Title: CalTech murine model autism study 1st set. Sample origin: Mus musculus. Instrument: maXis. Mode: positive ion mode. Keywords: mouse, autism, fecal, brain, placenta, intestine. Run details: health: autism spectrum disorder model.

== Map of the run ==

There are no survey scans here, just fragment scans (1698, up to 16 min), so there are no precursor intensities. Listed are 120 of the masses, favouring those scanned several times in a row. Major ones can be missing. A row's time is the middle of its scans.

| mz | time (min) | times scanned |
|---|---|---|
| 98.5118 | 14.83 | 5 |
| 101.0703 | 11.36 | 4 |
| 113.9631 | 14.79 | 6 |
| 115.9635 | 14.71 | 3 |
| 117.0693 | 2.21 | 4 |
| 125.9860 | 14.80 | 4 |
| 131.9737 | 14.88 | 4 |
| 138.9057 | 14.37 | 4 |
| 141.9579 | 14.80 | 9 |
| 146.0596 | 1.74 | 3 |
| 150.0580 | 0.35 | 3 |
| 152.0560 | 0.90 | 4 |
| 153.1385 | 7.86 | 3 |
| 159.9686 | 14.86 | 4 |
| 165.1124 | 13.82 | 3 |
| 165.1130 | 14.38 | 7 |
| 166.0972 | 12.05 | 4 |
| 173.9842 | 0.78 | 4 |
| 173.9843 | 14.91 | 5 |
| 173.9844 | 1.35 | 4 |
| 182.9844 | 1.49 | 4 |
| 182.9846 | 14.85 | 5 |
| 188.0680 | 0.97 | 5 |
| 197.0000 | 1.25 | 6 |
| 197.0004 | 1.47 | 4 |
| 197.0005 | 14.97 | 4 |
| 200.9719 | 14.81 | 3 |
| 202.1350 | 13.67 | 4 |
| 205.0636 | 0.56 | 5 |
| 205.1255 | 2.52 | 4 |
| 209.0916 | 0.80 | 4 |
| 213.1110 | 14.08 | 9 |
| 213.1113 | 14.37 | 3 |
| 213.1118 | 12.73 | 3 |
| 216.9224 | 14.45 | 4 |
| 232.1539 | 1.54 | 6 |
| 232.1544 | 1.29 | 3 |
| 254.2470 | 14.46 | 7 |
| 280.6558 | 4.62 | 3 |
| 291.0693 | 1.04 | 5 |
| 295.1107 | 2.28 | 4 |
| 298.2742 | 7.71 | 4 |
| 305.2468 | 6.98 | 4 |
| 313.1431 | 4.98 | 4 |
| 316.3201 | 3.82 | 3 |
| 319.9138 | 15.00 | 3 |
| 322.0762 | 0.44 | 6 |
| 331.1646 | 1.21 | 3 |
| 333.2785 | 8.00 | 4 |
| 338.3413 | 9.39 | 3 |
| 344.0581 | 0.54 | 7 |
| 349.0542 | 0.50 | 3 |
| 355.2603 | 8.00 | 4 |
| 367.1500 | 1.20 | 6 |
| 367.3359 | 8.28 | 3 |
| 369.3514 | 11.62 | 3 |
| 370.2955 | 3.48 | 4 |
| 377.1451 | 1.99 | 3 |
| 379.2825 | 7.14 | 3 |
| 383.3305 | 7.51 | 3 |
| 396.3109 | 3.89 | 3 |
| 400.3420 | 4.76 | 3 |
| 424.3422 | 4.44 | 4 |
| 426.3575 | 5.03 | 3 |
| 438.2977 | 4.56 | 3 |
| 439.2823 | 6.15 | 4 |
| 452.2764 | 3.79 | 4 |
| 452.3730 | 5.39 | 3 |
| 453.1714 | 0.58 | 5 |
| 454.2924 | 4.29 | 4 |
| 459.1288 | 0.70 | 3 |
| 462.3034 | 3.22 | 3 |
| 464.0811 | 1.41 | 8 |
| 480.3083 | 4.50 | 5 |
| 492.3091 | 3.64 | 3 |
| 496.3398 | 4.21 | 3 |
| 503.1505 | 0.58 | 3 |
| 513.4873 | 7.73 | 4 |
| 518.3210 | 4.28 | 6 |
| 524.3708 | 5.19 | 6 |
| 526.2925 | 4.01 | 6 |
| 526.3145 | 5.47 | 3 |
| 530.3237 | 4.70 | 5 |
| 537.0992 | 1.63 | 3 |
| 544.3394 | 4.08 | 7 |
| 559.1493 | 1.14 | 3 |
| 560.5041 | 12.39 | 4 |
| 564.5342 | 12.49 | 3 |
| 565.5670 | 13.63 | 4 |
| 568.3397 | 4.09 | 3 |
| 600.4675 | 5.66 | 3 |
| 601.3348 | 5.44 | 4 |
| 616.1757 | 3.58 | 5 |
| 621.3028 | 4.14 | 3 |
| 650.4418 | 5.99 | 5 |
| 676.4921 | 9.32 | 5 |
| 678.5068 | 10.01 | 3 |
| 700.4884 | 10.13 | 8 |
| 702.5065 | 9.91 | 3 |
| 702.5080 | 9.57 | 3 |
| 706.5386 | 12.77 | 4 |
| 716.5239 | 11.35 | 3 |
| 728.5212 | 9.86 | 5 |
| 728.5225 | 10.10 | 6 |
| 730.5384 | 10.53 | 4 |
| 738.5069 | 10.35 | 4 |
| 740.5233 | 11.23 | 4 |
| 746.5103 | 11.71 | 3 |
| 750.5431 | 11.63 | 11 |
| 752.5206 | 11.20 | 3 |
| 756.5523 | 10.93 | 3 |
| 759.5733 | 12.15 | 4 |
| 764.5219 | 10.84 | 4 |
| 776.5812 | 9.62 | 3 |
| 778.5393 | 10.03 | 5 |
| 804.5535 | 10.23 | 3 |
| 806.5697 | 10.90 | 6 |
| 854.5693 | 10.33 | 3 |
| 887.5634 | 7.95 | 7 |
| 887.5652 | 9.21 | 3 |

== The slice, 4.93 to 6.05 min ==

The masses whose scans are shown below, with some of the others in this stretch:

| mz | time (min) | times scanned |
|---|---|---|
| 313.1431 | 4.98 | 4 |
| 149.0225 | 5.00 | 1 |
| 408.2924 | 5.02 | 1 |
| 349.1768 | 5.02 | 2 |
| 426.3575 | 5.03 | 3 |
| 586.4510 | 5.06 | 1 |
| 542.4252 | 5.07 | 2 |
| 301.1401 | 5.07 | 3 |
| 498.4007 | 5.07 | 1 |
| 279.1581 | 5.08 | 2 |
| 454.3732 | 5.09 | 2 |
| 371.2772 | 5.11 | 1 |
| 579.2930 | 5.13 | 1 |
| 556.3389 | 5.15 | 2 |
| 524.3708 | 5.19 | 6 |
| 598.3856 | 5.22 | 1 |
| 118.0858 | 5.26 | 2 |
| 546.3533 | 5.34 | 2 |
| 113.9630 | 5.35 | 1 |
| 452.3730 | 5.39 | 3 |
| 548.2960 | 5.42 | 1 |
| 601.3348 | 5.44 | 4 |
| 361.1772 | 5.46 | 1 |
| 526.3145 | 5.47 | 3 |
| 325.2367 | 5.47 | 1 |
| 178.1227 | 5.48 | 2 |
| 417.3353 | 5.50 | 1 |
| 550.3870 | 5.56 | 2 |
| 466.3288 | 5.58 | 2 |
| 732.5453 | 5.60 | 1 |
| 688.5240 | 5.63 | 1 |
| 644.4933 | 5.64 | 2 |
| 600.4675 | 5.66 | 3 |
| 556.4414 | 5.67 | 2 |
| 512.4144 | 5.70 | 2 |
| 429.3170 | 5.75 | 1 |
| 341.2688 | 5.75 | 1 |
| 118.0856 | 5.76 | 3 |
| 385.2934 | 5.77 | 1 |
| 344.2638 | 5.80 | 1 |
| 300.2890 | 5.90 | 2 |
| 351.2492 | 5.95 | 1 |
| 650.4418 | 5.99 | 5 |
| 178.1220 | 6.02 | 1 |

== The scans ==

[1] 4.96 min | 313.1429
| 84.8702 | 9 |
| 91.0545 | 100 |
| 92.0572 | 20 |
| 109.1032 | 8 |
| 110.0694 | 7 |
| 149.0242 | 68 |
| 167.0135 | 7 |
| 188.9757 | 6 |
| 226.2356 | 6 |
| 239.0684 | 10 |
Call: Likely Benzyl butyl phthalate, CCCCOC(=O)c1ccccc1C(=O)OCc1ccccc1 or a close isomer (C19H20O4, [M+H]+). This scan alone may not settle the call. Confidence 0.85.
Peaks:
91.0545: C7H7+

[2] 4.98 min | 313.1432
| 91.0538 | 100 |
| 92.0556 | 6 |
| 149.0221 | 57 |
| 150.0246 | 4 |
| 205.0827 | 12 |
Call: Likely Benzyl butyl phthalate, CCCCOC(=O)c1ccccc1C(=O)OCc1ccccc1 or a close isomer (C19H20O4, [M+H]+). This scan alone may not settle the call. Confidence 0.85.
Peaks:
91.0538: C7H7+
149.0221: C8H5O3+

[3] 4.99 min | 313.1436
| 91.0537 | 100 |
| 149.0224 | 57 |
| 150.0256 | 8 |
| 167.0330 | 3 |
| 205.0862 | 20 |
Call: Tentatively Benzyl butyl phthalate, CCCCOC(=O)c1ccccc1C(=O)OCc1ccccc1 or a related isomer (C19H20O4, [M+H]+). Confidence 0.66.
Peaks:
91.0537: C7H7+
149.0224: C8H5O3+
205.0862: C12H13O3+

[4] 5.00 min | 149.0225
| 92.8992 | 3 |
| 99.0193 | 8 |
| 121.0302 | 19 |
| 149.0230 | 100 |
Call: Tentative composition C8H5O3+. This scan alone may not settle the call.

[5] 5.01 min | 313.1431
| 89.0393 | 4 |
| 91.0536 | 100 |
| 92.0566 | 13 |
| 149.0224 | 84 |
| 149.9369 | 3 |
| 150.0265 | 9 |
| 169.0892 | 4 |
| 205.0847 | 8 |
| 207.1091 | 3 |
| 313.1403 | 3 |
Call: Tentatively Benzyl butyl phthalate, CCCCOC(=O)c1ccccc1C(=O)OCc1ccccc1 or a related isomer (C19H20O4, [M+H]+). Confidence 0.66.
Peaks:
91.0536: C7H7+
149.0224: C8H5O3+
205.0847: C12H13O3+
313.1403: C19H21O4+ precursor

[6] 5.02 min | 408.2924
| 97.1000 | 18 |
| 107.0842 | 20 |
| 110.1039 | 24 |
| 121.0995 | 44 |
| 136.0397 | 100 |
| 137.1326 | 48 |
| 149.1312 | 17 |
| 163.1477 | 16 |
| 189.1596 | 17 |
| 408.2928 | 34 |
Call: Tentative composition C24H42NO2S+. Confidence 0.53.
Possible structures for C24H41NO2S [M+H]+ (probability):
0.15 COC(=O)C(N)CSCC=C(C)CCC=C(C)CCC=C(C)CCC=C(C)C
0.85 not listed
Peaks:
97.1000: C7H13+
136.0397: C7H6NO2+
137.1326: C10H17+
149.1312: C11H17+
163.1477: C12H19+
408.2928: C24H42NO2S+ precursor

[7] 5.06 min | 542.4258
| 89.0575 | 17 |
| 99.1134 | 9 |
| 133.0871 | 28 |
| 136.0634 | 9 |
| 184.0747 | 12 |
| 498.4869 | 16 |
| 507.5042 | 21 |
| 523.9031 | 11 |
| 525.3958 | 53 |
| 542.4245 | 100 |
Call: Tentative composition C27H60NO9+.

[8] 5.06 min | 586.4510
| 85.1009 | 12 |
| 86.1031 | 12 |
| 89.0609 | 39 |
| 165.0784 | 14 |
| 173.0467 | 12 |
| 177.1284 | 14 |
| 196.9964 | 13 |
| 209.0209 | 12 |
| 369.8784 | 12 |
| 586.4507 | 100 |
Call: Tentative composition C29H64NO10+. This spectrum alone may not be enough to confirm it.

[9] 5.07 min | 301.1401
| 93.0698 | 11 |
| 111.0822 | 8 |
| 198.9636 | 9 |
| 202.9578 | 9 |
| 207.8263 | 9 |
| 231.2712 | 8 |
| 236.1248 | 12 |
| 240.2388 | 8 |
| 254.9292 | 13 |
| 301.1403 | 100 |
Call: Tentative composition C16H22NaO4+. Another ion of the same compound would help confirm this.

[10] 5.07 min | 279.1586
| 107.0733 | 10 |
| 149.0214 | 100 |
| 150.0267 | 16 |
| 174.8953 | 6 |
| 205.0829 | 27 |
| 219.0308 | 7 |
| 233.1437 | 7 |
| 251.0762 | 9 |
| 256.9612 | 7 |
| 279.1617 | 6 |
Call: The ion is C16H23O4+. This scan alone may not settle the call. Much of the strong signal is not assigned to this ion.

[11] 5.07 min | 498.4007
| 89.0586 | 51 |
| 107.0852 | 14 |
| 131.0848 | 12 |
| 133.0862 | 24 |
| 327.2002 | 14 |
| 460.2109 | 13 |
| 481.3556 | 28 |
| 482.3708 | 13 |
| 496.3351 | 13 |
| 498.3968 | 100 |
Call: Fragments with one fitting formula: 133.0862 C6H13O3+, 131.0848 C10H11+, 107.0852 C8H11+. Often a marker: 133.0862 (polyethylene glycol unit); isomers are possible.

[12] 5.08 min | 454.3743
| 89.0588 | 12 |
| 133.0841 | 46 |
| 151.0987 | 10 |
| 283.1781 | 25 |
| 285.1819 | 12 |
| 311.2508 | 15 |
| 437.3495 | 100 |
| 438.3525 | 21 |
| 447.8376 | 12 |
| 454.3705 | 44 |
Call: Fragments with one fitting formula: 89.0588 C4H9O2+.

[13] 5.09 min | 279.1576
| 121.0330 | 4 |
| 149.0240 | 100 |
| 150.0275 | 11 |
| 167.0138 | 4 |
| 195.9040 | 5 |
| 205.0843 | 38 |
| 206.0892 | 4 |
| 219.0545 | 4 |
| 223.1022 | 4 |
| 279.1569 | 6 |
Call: The ion is C16H23O4+. This scan alone may not settle the call.

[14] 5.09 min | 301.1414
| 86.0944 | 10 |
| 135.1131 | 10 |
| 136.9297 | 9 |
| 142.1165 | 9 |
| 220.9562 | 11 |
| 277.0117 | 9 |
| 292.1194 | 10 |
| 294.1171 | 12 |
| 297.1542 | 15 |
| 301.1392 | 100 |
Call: The ion is C16H22NaO4+. Another ion of the same compound would help confirm this.

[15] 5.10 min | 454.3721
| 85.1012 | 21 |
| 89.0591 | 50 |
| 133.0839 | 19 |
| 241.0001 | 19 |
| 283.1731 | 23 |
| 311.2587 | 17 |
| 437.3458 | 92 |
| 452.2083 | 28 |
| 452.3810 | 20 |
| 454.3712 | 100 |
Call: Neutral losses: NH3 to 437.3458. Fragments with one fitting formula: 89.0591 C4H9O2+, 85.1012 C6H13+. Often a marker: 89.0591 (polyethylene glycol unit); isomers are possible.

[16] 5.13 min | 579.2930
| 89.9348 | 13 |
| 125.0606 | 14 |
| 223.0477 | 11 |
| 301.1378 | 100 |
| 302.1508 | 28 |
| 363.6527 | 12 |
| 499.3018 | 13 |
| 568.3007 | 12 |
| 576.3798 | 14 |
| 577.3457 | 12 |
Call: Tentative composition C32H44NaO8+. Much of the strong signal is not assigned to this ion.

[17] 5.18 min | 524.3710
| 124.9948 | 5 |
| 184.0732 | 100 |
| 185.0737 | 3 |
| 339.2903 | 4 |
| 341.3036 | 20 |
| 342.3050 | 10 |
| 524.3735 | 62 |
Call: Candidate ion formulas, none certain: C26H55NO7P+, score 0.62. Assuming C26H55NO7P+: fragment formulas: 341.3036 C21H41O3+, 184.0732 C5H15NO4P+. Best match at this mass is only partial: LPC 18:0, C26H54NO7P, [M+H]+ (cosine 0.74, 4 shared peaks).

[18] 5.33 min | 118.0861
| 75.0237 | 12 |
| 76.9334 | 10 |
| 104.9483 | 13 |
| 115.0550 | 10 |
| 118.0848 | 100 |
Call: The ion is C5H12NO2+.

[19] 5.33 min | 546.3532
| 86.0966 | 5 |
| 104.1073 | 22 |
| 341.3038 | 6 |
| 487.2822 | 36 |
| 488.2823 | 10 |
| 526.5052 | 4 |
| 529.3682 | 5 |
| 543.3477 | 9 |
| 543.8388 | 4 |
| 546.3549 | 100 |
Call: Fragments with one fitting formula: 104.1073 C5H14NO+, 86.0966 C5H12N+. Often a marker: 104.1073 (choline); isomers are possible.

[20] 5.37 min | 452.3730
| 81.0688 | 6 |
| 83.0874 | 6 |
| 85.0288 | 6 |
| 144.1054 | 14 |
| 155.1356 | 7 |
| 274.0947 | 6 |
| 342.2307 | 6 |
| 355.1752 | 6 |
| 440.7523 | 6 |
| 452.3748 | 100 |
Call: Tentative composition C27H50NO4+. This scan alone may not settle the call.

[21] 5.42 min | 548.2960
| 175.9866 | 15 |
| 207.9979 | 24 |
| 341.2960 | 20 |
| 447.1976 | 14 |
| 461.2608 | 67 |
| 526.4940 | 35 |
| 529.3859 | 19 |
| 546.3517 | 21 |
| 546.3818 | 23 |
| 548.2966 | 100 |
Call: Tentative composition C24H48NNaO9P+.

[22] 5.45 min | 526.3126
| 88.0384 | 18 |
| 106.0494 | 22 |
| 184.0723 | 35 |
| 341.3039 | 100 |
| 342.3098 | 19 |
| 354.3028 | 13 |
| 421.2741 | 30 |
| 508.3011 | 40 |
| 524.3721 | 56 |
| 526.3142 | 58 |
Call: Lipid LPS 18:0 (C24H48NO9P, [M+H]+); chains and positions are not fixed. Confidence 0.92.
Peaks:
88.0384: C3H6NO2+
106.0494: C3H8NO3+
184.0723: C5H15NO4P+
341.3039: C21H41O3+
508.3011: C24H47NO8P+
526.3142: C24H49NO9P+ precursor

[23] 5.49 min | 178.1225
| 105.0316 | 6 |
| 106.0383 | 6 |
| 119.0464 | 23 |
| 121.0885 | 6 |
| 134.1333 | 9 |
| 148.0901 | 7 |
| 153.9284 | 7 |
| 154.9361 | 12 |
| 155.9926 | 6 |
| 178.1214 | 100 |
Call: Ion C11H16NO+, likely [M+H]+ of C11H15NO; structure open.

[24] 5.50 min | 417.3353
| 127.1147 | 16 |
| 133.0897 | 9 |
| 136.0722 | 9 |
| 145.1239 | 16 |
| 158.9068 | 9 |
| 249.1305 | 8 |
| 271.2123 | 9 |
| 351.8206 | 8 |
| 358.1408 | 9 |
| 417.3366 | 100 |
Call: Tentative composition C27H45O3+.

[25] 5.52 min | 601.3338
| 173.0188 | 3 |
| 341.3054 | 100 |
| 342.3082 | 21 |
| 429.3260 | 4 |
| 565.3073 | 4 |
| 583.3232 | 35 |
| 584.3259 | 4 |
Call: A weak lead: LPI 18:0, C27H53O12P, [M+H]+. This scan alone may not settle the call. Confidence 0.69.
Peaks:
341.3054: C21H41O3+
583.3232: C27H52O11P+

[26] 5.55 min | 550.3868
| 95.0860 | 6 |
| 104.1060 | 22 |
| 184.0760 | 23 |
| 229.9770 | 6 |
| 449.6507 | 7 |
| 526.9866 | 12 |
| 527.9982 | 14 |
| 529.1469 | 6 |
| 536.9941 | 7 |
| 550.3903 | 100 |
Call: Fragments with one fitting formula: 104.1060 C5H14NO+, 95.0860 C7H11+. Often a marker: 104.1060 (choline); isomers are possible.

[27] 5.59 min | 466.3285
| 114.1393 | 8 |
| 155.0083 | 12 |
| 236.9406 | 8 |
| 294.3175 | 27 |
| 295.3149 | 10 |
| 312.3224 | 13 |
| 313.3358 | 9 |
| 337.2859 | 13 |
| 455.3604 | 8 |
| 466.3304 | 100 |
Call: Tentative composition C23H49NO6P+.

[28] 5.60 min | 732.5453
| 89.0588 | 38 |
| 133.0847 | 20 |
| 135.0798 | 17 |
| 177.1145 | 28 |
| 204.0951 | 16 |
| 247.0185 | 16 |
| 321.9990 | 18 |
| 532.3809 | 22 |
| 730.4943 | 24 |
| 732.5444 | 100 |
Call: Fragments with one fitting formula: 89.0588 C4H9O2+. Often a marker: 89.0588 (polyethylene glycol unit); isomers are possible.

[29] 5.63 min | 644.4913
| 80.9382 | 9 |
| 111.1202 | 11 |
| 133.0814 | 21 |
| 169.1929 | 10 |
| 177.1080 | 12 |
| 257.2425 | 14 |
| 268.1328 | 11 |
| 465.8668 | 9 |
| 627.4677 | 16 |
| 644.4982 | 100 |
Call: Not annotated.

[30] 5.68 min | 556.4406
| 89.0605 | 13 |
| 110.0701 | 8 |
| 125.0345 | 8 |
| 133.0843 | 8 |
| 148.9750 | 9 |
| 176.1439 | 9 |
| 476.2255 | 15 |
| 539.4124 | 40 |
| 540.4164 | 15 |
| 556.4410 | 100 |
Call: Tentative composition C28H62NO9+.

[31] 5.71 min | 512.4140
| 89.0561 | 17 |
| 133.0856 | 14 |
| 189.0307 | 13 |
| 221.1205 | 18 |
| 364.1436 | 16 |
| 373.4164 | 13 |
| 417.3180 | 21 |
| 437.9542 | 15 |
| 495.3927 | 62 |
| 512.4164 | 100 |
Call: Tentative composition C26H58NO8+. This scan alone may not settle the call.

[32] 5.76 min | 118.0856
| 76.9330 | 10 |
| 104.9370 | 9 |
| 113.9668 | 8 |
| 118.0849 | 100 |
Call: The ion is C5H12NO2+. This scan alone may not settle the call.

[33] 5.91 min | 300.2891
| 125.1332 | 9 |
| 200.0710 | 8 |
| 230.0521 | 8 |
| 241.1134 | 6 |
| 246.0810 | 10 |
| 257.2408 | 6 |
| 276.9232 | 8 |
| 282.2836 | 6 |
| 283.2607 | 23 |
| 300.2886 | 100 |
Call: Tentative composition C18H38NO2+.

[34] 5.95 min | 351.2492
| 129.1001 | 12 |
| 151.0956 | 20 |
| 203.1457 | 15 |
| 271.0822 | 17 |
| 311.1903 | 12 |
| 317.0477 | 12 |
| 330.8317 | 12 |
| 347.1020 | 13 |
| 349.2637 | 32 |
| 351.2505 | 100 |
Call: Tentative composition C19H36NaO4+. Another ion of the same compound would help confirm this.

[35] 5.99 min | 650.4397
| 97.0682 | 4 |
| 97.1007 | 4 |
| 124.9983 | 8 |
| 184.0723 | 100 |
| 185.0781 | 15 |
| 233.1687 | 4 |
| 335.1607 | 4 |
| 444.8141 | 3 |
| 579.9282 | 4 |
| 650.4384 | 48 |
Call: A weak lead: PC 25:1;O, C33H64NO9P, [M+H]+. This scan alone may not settle the call. Confidence 0.69.
Peaks:
184.0723: C5H15NO4P+
335.1607: C15H28O6P+
650.4384: C33H65NO9P+ precursor

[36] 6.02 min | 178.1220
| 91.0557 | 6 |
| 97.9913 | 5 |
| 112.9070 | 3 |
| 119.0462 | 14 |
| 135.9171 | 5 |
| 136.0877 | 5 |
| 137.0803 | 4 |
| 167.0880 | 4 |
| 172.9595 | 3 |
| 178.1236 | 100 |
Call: Tentative composition C11H16NO+.

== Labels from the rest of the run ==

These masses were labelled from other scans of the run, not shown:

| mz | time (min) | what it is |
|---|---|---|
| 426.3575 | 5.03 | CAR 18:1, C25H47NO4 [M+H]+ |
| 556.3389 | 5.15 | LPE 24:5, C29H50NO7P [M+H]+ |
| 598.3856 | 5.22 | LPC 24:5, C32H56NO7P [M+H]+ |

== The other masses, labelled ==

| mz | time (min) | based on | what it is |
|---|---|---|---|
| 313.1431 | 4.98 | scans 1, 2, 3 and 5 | likely Benzyl butyl phthalate or an isomer, C19H20O4 [M+H]+, usually a lab contaminant |
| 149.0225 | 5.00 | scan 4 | tentatively C8H5O3+ |
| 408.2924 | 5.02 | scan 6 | tentatively C24H42NO2S+ |
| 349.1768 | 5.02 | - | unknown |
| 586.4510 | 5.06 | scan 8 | tentatively C29H64NO10+ |
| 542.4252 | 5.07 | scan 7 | tentatively C27H60NO9+ |
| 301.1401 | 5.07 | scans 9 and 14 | tentatively C16H22NaO4+ |
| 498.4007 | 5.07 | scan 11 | unknown |
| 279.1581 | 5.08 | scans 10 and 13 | probably C16H23O4+ (the spectrum may be mixed) |
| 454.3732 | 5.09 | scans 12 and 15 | unknown |
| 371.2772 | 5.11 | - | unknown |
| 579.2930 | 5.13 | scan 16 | tentatively C32H44NaO8+ (the spectrum may be mixed) |
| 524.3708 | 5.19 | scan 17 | unknown |
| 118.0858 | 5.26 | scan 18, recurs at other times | probably C5H12NO2+ (perhaps background, or a peak's tail) |
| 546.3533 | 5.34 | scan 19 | unknown |
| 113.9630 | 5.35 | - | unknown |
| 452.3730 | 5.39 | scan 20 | tentatively C27H50NO4+ |
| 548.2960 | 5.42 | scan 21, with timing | probably [M+Na]+ of the molecule that gives 526.3145 (LPS 18:0) |
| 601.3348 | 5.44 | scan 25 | tentatively LPI 18:0, C27H53O12P [M+H]+ |
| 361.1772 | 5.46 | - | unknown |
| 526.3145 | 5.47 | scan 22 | LPS 18:0, C24H48NO9P [M+H]+ |
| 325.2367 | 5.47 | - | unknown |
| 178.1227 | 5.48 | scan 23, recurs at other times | probably C11H15NO [M+H]+ (perhaps background, or a peak's tail) |
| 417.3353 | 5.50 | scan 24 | tentatively C27H45O3+ |
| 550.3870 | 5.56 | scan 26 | unknown |
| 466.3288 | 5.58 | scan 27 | tentatively C23H49NO6P+ |
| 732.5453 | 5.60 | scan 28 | unknown |
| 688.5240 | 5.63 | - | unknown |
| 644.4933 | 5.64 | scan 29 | unknown |
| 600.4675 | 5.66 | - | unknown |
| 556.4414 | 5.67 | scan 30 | tentatively C28H62NO9+ |
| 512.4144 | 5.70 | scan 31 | tentatively C26H58NO8+ |
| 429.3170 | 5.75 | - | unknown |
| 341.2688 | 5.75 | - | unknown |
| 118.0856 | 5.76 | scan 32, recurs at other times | probably C5H12NO2+ (perhaps background, or a peak's tail) |
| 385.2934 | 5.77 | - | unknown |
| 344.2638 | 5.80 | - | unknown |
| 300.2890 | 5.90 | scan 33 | tentatively C18H38NO2+ |
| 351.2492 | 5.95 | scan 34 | tentatively C19H36NaO4+ |
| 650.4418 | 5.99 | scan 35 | tentatively PC 25:1;O, C33H64NO9P [M+H]+ |
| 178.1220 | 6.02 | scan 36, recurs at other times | tentatively C11H16NO+ (perhaps background, or a peak's tail) |

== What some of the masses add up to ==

- At 5.47 min, 2 masses probably come from one molecule, LPS 18:0 (C24H48NO9P): 526.3145 [M+H]+ and 548.2960 [M+Na]+.